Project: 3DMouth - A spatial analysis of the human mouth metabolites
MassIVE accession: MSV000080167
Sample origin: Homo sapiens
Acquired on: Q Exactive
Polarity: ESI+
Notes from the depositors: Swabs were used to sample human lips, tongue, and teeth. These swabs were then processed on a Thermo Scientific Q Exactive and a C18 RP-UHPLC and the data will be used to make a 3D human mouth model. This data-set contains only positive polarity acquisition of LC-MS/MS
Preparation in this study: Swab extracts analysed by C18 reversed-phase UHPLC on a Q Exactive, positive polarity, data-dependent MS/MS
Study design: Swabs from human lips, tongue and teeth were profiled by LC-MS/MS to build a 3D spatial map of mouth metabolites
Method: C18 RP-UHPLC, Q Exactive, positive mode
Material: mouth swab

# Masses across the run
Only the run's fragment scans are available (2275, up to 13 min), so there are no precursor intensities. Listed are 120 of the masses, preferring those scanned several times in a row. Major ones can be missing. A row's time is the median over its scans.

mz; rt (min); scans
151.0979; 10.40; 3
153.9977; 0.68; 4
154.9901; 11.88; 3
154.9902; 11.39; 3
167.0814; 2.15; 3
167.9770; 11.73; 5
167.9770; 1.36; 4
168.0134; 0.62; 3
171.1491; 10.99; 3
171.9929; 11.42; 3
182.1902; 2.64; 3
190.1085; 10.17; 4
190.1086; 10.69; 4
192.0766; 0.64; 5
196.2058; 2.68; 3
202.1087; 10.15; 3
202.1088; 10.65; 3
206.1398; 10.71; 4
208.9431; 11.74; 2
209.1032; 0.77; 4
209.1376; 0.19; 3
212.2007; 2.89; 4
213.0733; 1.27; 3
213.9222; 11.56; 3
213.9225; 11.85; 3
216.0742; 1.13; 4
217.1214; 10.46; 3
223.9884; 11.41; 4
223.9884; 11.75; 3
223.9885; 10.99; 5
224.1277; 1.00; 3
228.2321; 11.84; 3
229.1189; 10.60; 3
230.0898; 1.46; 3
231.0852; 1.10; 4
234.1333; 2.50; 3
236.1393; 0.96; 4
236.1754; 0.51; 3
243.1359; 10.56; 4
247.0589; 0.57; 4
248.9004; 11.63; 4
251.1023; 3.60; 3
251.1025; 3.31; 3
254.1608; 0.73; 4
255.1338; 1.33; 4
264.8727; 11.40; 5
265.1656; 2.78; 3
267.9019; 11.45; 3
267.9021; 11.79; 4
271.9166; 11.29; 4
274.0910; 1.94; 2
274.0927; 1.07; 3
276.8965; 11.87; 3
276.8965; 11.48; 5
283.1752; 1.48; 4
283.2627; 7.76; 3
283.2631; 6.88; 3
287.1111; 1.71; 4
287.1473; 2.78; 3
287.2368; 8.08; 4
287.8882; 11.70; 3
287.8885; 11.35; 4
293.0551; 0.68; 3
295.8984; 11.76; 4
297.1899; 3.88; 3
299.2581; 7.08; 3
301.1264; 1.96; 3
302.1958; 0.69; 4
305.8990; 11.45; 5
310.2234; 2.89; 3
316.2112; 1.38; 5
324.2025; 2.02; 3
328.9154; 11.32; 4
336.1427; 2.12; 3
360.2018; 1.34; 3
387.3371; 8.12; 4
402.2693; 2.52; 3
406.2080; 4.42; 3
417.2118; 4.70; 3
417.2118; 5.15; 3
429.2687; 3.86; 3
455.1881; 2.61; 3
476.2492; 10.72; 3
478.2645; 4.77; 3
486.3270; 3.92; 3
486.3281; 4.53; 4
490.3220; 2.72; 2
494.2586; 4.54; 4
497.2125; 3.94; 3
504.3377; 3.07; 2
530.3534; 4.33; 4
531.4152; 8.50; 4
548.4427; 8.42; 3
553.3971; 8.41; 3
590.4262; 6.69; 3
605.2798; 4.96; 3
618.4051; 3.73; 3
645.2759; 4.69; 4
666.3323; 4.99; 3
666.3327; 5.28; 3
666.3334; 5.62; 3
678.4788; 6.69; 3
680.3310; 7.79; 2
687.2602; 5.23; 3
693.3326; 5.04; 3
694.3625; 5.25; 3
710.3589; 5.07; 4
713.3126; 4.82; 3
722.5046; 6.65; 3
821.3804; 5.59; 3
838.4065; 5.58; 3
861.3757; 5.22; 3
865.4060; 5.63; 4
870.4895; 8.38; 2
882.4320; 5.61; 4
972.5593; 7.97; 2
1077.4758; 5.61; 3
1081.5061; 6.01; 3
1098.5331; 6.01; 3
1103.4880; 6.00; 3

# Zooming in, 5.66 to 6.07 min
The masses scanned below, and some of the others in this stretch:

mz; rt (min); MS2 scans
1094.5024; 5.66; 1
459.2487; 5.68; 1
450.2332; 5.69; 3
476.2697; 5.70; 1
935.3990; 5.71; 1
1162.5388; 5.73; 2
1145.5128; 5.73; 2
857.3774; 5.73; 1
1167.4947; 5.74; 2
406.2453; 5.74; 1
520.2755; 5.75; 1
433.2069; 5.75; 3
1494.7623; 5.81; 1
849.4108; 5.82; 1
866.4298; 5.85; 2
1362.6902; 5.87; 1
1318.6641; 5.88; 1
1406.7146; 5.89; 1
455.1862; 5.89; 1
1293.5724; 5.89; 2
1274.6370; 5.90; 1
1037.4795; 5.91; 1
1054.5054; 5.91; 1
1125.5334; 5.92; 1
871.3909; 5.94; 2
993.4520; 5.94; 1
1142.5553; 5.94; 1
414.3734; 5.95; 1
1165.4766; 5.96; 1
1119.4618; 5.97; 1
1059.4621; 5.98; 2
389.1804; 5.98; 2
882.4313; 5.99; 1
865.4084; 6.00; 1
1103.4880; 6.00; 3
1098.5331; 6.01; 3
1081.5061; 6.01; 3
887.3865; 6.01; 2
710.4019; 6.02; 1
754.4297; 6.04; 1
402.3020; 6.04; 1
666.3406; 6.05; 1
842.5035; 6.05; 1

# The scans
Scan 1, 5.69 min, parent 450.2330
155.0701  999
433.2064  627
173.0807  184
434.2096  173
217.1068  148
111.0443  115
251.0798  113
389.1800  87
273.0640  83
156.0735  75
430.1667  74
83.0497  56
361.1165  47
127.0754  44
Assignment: Likely 1,4,7,14,17,20-hexaoxacyclohexacosane-8,13,21,26-tetrone, O=C1CCCCC(=O)OCCOCCOC(=O)CCCCC(=O)OCCOCCO1 (C20H32O10, [M+NH4]+). Confidence 0.73.
Chance of each structure for C20H32O10 [M+NH4]+:
  1,4,7,14,17,20-hexaoxacyclohexacosane-8,13,21,26-tetrone, O=C1CCCCC(=O)OCCOCCOC(=O)CCCCC(=O)OCCOCCO1: 0.73
  not listed: 0.27
Assigned peaks:
  433.2064 C20H33O10+ (loss of NH3)
  389.1800 C18H29O9+ (loss of C2H7NO)
  217.1068 C10H17O5+
  173.0807 C8H13O4+
  127.0754 C7H11O2+
  111.0443 C6H7O2+
  83.0497 C5H7O+

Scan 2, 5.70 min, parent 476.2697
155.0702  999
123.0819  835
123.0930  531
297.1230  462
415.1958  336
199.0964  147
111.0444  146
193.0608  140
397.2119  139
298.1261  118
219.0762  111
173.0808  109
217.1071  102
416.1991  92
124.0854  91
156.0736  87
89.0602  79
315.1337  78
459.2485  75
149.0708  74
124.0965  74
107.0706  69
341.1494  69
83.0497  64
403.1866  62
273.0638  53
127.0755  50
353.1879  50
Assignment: Low-mass fragments fit 123.0930 C7H11N2+, 123.0819 C8H11O+, 107.0706 C4H11O3+, 89.0602 C4H9O2+. Formula: undetermined. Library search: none.

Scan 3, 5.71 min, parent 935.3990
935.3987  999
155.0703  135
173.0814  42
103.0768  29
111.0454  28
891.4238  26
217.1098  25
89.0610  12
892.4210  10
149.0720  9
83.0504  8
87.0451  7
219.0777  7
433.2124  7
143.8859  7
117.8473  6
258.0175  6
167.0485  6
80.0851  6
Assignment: Low-mass fragments fit 103.0768 C5H11O2+, 89.0610 C4H9O2+, 87.0451 C4H7O2+. Formula: undetermined. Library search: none.

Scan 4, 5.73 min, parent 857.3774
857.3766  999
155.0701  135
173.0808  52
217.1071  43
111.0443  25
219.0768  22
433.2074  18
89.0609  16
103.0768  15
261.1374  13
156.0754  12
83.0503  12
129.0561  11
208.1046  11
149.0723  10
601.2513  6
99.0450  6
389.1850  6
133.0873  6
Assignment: Low-mass fragments fit 103.0768 C5H11O2+, 89.0609 C4H9O2+. Formula: undetermined. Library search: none.

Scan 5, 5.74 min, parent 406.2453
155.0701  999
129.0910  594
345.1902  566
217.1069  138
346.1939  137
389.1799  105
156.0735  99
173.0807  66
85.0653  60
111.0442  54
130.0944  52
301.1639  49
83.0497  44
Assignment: Tentative formulas, best first: C19H36NO8+ 0.17. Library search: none.

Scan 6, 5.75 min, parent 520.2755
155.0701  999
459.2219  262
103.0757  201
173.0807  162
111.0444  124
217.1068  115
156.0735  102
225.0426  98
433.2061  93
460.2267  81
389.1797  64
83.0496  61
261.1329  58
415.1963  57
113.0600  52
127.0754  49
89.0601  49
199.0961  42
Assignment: Ion C24H42NO11+, likely [M+NH4]+ of C24H38O11; structure open. Confidence 0.85.
Assigned peaks:
  459.2219 C22H35O10+ (loss of C2H7NO)
  433.2061 C20H33O10+ (loss of C4H9NO)
  415.1963 C20H31O9+
  389.1797 C18H29O9+
  261.1329 C12H21O6+
  217.1068 C10H17O5+
  199.0961 C10H15O4+
  173.0807 C8H13O4+
  127.0754 C7H11O2+
  113.0600 C6H9O2+
  111.0444 C6H7O2+
  103.0757 C5H11O2+
  89.0601 C4H9O2+
  83.0496 C5H7O+

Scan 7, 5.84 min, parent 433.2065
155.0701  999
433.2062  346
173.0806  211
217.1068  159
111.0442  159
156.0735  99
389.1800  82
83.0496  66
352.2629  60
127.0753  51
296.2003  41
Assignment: Tentatively 1,4,7,14,17,20-hexaoxacyclohexacosane-8,13,21,26-tetrone, O=C1CCCCC(=O)OCCOCCOC(=O)CCCCC(=O)OCCOCCO1 (C20H32O10, [M+H]+). Confidence 0.67.
Chance of each structure for C20H32O10 [M+H]+:
  1,4,7,14,17,20-hexaoxacyclohexacosane-8,13,21,26-tetrone, O=C1CCCCC(=O)OCCOCCOC(=O)CCCCC(=O)OCCOCCO1: 0.67
  not listed: 0.33
Assigned peaks:
  433.2062 C20H33O10+ (precursor)
  389.1800 C18H29O9+ (loss of C2H4O)
  217.1068 C10H17O5+
  173.0806 C8H13O4+
  127.0753 C7H11O2+
  111.0442 C6H7O2+
  83.0496 C5H7O+

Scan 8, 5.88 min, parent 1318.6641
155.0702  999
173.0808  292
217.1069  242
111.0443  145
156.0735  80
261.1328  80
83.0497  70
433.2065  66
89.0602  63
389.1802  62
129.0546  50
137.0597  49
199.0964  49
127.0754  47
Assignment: Best ion formula, uncertain: C60H104NO30+. Another ion of the same compound would help confirm this. Confidence 0.73.
Assigned peaks:
  433.2065 C20H33O10+
  389.1802 C18H29O9+
  261.1328 C12H21O6+
  217.1069 C10H17O5+
  199.0964 C10H15O4+
  173.0808 C8H13O4+
  137.0597 C8H9O2+
  129.0546 C6H9O3+
  127.0754 C7H11O2+
  111.0443 C6H7O2+
  89.0602 C4H9O2+
  83.0497 C5H7O+

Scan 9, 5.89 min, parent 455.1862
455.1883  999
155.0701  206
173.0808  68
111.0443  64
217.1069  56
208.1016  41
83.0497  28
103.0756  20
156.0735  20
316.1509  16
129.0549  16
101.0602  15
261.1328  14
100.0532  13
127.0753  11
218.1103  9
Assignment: Tentatively Lactone G (AA-DEG), O=C1CCCCC(=O)OCCOCCO1 (C10H16O5, [2M+Na]+). Another ion of the same compound would help confirm this. Confidence 0.55.
Assigned peaks:
  455.1883 C20H32NaO10+ (precursor)
  173.0808 C8H13O4+
  129.0549 C6H9O3+
  127.0753 C7H11O2+
  111.0443 C6H7O2+
  103.0756 C5H11O2+
  101.0602 C5H9O2+
  83.0497 C5H7O+

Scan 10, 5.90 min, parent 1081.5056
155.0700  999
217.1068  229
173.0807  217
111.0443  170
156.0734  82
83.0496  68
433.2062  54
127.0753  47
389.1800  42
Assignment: Best ion formula, uncertain: C50H81O25+. Confidence 0.56.
Assigned peaks:
  389.1800 C18H29O9+
  217.1068 C10H17O5+
  173.0807 C8H13O4+
  127.0753 C7H11O2+
  111.0443 C6H7O2+
  83.0496 C5H7O+

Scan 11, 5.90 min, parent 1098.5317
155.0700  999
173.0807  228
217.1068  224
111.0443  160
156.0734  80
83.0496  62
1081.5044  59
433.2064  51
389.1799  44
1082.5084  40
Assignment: Ion C50H84NO25+, likely [M+NH4]+ of C50H80O25; structure open. Confidence 0.75.
Assigned peaks:
  1082.5084 C49H80NO25+ (loss of CH4)
  1081.5044 C50H81O25+ (loss of NH3)
  389.1799 C18H29O9+
  217.1068 C10H17O5+
  173.0807 C8H13O4+
  111.0443 C6H7O2+
  83.0496 C5H7O+

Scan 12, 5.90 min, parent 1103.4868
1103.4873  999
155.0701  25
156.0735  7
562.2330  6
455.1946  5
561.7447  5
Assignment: Comes out with scan 11, and together they fit one molecule, C50H80O25, as [M+NH4]+ there and [M+Na]+ here. Without that clue: Best ion formula, uncertain: C52H79O25+. This scan alone may not settle the call. Confidence 0.74.
Chance of each structure for C52H78O25 [M+H]+:
  COCC1OC(OC2C(COCc3ccccc3)OC(C)C(OC)C2OC)C(OC)C(OC)C1OC1OC(CO)C(OC2OC(CO)C(OC3OC4COC(c5ccccc5)OC4C(O)C3O)C(O)C2O)C(OC)C1OC: 0.11
  not listed: 0.89
Assigned peaks:
  1103.4873 C52H79O25+ (precursor)
  455.1946 C22H31O10+

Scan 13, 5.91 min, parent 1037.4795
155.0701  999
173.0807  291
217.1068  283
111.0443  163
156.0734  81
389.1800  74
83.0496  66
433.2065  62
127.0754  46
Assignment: Best ion formula, uncertain: C48H77O24+. Confidence 0.85.
Assigned peaks:
  433.2065 C20H33O10+
  389.1800 C18H29O9+
  217.1068 C10H17O5+
  173.0807 C8H13O4+
  127.0754 C7H11O2+
  111.0443 C6H7O2+
  83.0496 C5H7O+

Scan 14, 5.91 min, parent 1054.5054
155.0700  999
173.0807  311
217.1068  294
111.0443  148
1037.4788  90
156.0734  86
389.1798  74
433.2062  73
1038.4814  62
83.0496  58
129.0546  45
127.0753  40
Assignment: Best ion formula, uncertain: C48H80NO24+. Confidence 0.69.
Assigned peaks:
  1038.4814 C47H76NO24+ (loss of CH4)
  1037.4788 C48H77O24+ (loss of NH3)
  389.1798 C18H29O9+
  217.1068 C10H17O5+
  173.0807 C8H13O4+
  129.0546 C6H9O3+
  127.0753 C7H11O2+
  111.0443 C6H7O2+
  83.0496 C5H7O+

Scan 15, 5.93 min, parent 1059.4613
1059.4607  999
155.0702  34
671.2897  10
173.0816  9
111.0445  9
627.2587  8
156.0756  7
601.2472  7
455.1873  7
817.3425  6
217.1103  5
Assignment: Ion C48H76NaO24+, likely [M+Na]+ of C48H76O24; structure open. Another ion of the same compound would help confirm this. Confidence 0.72.
Assigned peaks:
  1059.4607 C48H76NaO24+ (precursor)
  627.2587 C28H44NaO14+
  173.0816 C8H13O4+
  111.0445 C6H7O2+

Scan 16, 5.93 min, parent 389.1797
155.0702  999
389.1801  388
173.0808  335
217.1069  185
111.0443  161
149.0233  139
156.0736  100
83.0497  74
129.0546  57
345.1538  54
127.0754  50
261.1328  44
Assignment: Tentatively 1,4,7,14,17-pentaoxacyclotricosane-8,13,18,23-tetrone, O=C1CCCCC(=O)OCCOC(=O)CCCCC(=O)OCCOCCO1 (C18H28O9, [M+H]+). Confidence 0.65.
Chance of each structure for C18H28O9 [M+H]+:
  1,4,7,14,17-pentaoxacyclotricosane-8,13,18,23-tetrone, O=C1CCCCC(=O)OCCOC(=O)CCCCC(=O)OCCOCCO1: 0.65
  not listed: 0.35
Assigned peaks:
  389.1801 C18H29O9+ (precursor)
  345.1538 C16H25O8+ (loss of C2H4O)
  261.1328 C12H21O6+
  217.1069 C10H17O5+
  173.0808 C8H13O4+
  149.0233 C8H5O3+
  129.0546 C6H9O3+
  127.0754 C7H11O2+
  111.0443 C6H7O2+
  83.0497 C5H7O+

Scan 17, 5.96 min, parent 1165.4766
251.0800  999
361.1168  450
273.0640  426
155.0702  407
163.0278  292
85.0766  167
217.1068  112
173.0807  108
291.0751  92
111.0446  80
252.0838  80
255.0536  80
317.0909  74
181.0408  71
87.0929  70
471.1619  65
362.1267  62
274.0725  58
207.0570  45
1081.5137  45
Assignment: Low-mass fragments fit 87.0929 C4H11N2+, 85.0766 C4H9N2+. Formula: undetermined. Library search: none.

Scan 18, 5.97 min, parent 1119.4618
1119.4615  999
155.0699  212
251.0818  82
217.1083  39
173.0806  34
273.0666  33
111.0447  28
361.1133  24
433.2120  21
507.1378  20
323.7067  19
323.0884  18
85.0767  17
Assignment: Elutes with scan 11, and the two masses fit one molecule, C50H80O25, as [M+NH4]+ there and [M+K]+ here. That would make the ion C50H80KO25+.
Assigned peaks:
  1119.4615 C50H80KO25+ (precursor)
  361.1133 C15H21O10+
  273.0666 C17H14KO+
  251.0818 C15H16KO+
  217.1083 C10H17O5+
  173.0806 C8H13O4+
  111.0447 C6H7O2+

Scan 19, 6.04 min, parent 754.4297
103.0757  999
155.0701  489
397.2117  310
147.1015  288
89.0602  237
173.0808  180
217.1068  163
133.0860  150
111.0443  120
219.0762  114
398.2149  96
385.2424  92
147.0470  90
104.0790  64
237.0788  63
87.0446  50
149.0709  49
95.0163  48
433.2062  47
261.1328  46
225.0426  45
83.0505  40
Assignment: Low-mass fragments fit 89.0602 C4H9O2+, 87.0446 C4H7O2+. Possible markers: 89.0602 (polyethylene glycol unit). Formula: undetermined. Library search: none.

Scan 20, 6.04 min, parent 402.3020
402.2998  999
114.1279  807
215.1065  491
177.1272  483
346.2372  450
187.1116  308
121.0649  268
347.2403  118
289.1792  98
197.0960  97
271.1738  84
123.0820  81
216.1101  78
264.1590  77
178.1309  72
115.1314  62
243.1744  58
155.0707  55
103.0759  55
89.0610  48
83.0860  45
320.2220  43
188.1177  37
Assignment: Tentative formulas, best first: C25H40NO3+ 0.66. If right, neutral C25H39NO3, [M+H]+. If C25H40NO3+: peaks explained: 346.2372 C21H32NO3+, 320.2220 C19H30NO3+, 289.1792 C18H25O3+, 264.1590 C15H22NO3+, 243.1744 C17H23O+, 215.1065 C14H15O2+, 197.0960 C14H13O+, 187.1116 C13H15O+, 177.1272 C12H17O+, 123.0820 C8H11O+, 121.0649 C8H9O+, 114.1279 C7H16N+, 103.0759 C5H11O2+, 83.0860 C6H11+. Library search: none.

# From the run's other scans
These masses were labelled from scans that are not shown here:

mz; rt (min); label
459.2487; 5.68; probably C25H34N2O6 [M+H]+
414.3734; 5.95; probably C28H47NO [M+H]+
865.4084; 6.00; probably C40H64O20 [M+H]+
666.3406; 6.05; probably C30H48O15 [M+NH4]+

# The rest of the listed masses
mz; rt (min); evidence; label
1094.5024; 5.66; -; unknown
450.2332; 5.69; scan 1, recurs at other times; likely 1,4,7,14,17,20-hexaoxacyclohexacosane-8,13,21,26-tetrone, C20H32O10 [M+NH4]+, usually a lab contaminant (perhaps background, or a peak's tail)
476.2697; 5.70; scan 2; unknown
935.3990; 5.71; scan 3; unknown
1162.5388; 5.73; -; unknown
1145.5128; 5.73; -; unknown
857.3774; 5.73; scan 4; unknown
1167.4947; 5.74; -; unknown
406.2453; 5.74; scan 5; unknown
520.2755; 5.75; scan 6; probably C24H38O11 [M+NH4]+
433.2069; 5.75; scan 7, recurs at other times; tentatively 1,4,7,14,17,20-hexaoxacyclohexacosane-8,13,21,26-tetrone, C20H32O10 [M+H]+, usually a lab contaminant (perhaps background, or a peak's tail)
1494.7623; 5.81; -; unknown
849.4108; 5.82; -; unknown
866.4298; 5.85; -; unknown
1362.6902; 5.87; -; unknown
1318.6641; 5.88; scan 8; tentatively C60H104NO30+
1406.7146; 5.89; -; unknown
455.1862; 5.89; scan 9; tentatively Lactone G (AA-DEG), C10H16O5 [2M+Na]+, usually a lab contaminant
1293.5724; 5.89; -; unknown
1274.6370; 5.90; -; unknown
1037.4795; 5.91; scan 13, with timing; probably [M+H]+ of the molecule that gives 1059.4621 (C48H76O24)
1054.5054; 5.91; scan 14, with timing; probably [M+NH4]+ of the molecule that gives 1059.4621 (C48H76O24)
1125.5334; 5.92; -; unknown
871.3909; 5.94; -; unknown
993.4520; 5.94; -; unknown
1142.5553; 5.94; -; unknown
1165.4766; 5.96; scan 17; unknown
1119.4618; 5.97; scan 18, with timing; probably [M+K]+ of the molecule that gives 1098.5331 (C50H80O25)
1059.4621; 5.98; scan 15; probably C48H76O24 [M+Na]+
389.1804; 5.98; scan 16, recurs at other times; tentatively 1,4,7,14,17-pentaoxacyclotricosane-8,13,18,23-tetrone, C18H28O9 [M+H]+, usually a lab contaminant (perhaps background, or a peak's tail)
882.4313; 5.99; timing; probably [M+NH4]+ of the molecule that gives 865.4084 (C40H64O20)
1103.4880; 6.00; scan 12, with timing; tentatively C52H79O25+, though it may just be [M+Na]+ of the molecule that gives 1098.5331 (C50H80O25)
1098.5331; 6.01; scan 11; probably C50H80O25 [M+NH4]+
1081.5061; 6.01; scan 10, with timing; probably [M+H]+ of the molecule that gives 1098.5331 (C50H80O25)
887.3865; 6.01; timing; probably [M+Na]+ of the molecule that gives 865.4084 (C40H64O20)
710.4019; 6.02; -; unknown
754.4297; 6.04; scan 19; unknown
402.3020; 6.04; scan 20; unknown
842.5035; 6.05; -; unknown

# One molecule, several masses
- At 5.98 min, 3 masses probably come from one molecule, C48H76O24: 1059.4621 [M+Na]+, 1037.4795 [M+H]+ and 1054.5054 [M+NH4]+.
- At 6.00 min, 3 masses probably come from one molecule, C40H64O20: 865.4084 [M+H]+, 887.3865 [M+Na]+ and 882.4313 [M+NH4]+.
- At 6.01 min, 3 masses probably come from one molecule, C50H80O25: 1098.5331 [M+NH4]+, 1081.5061 [M+H]+ and 1119.4618 [M+K]+.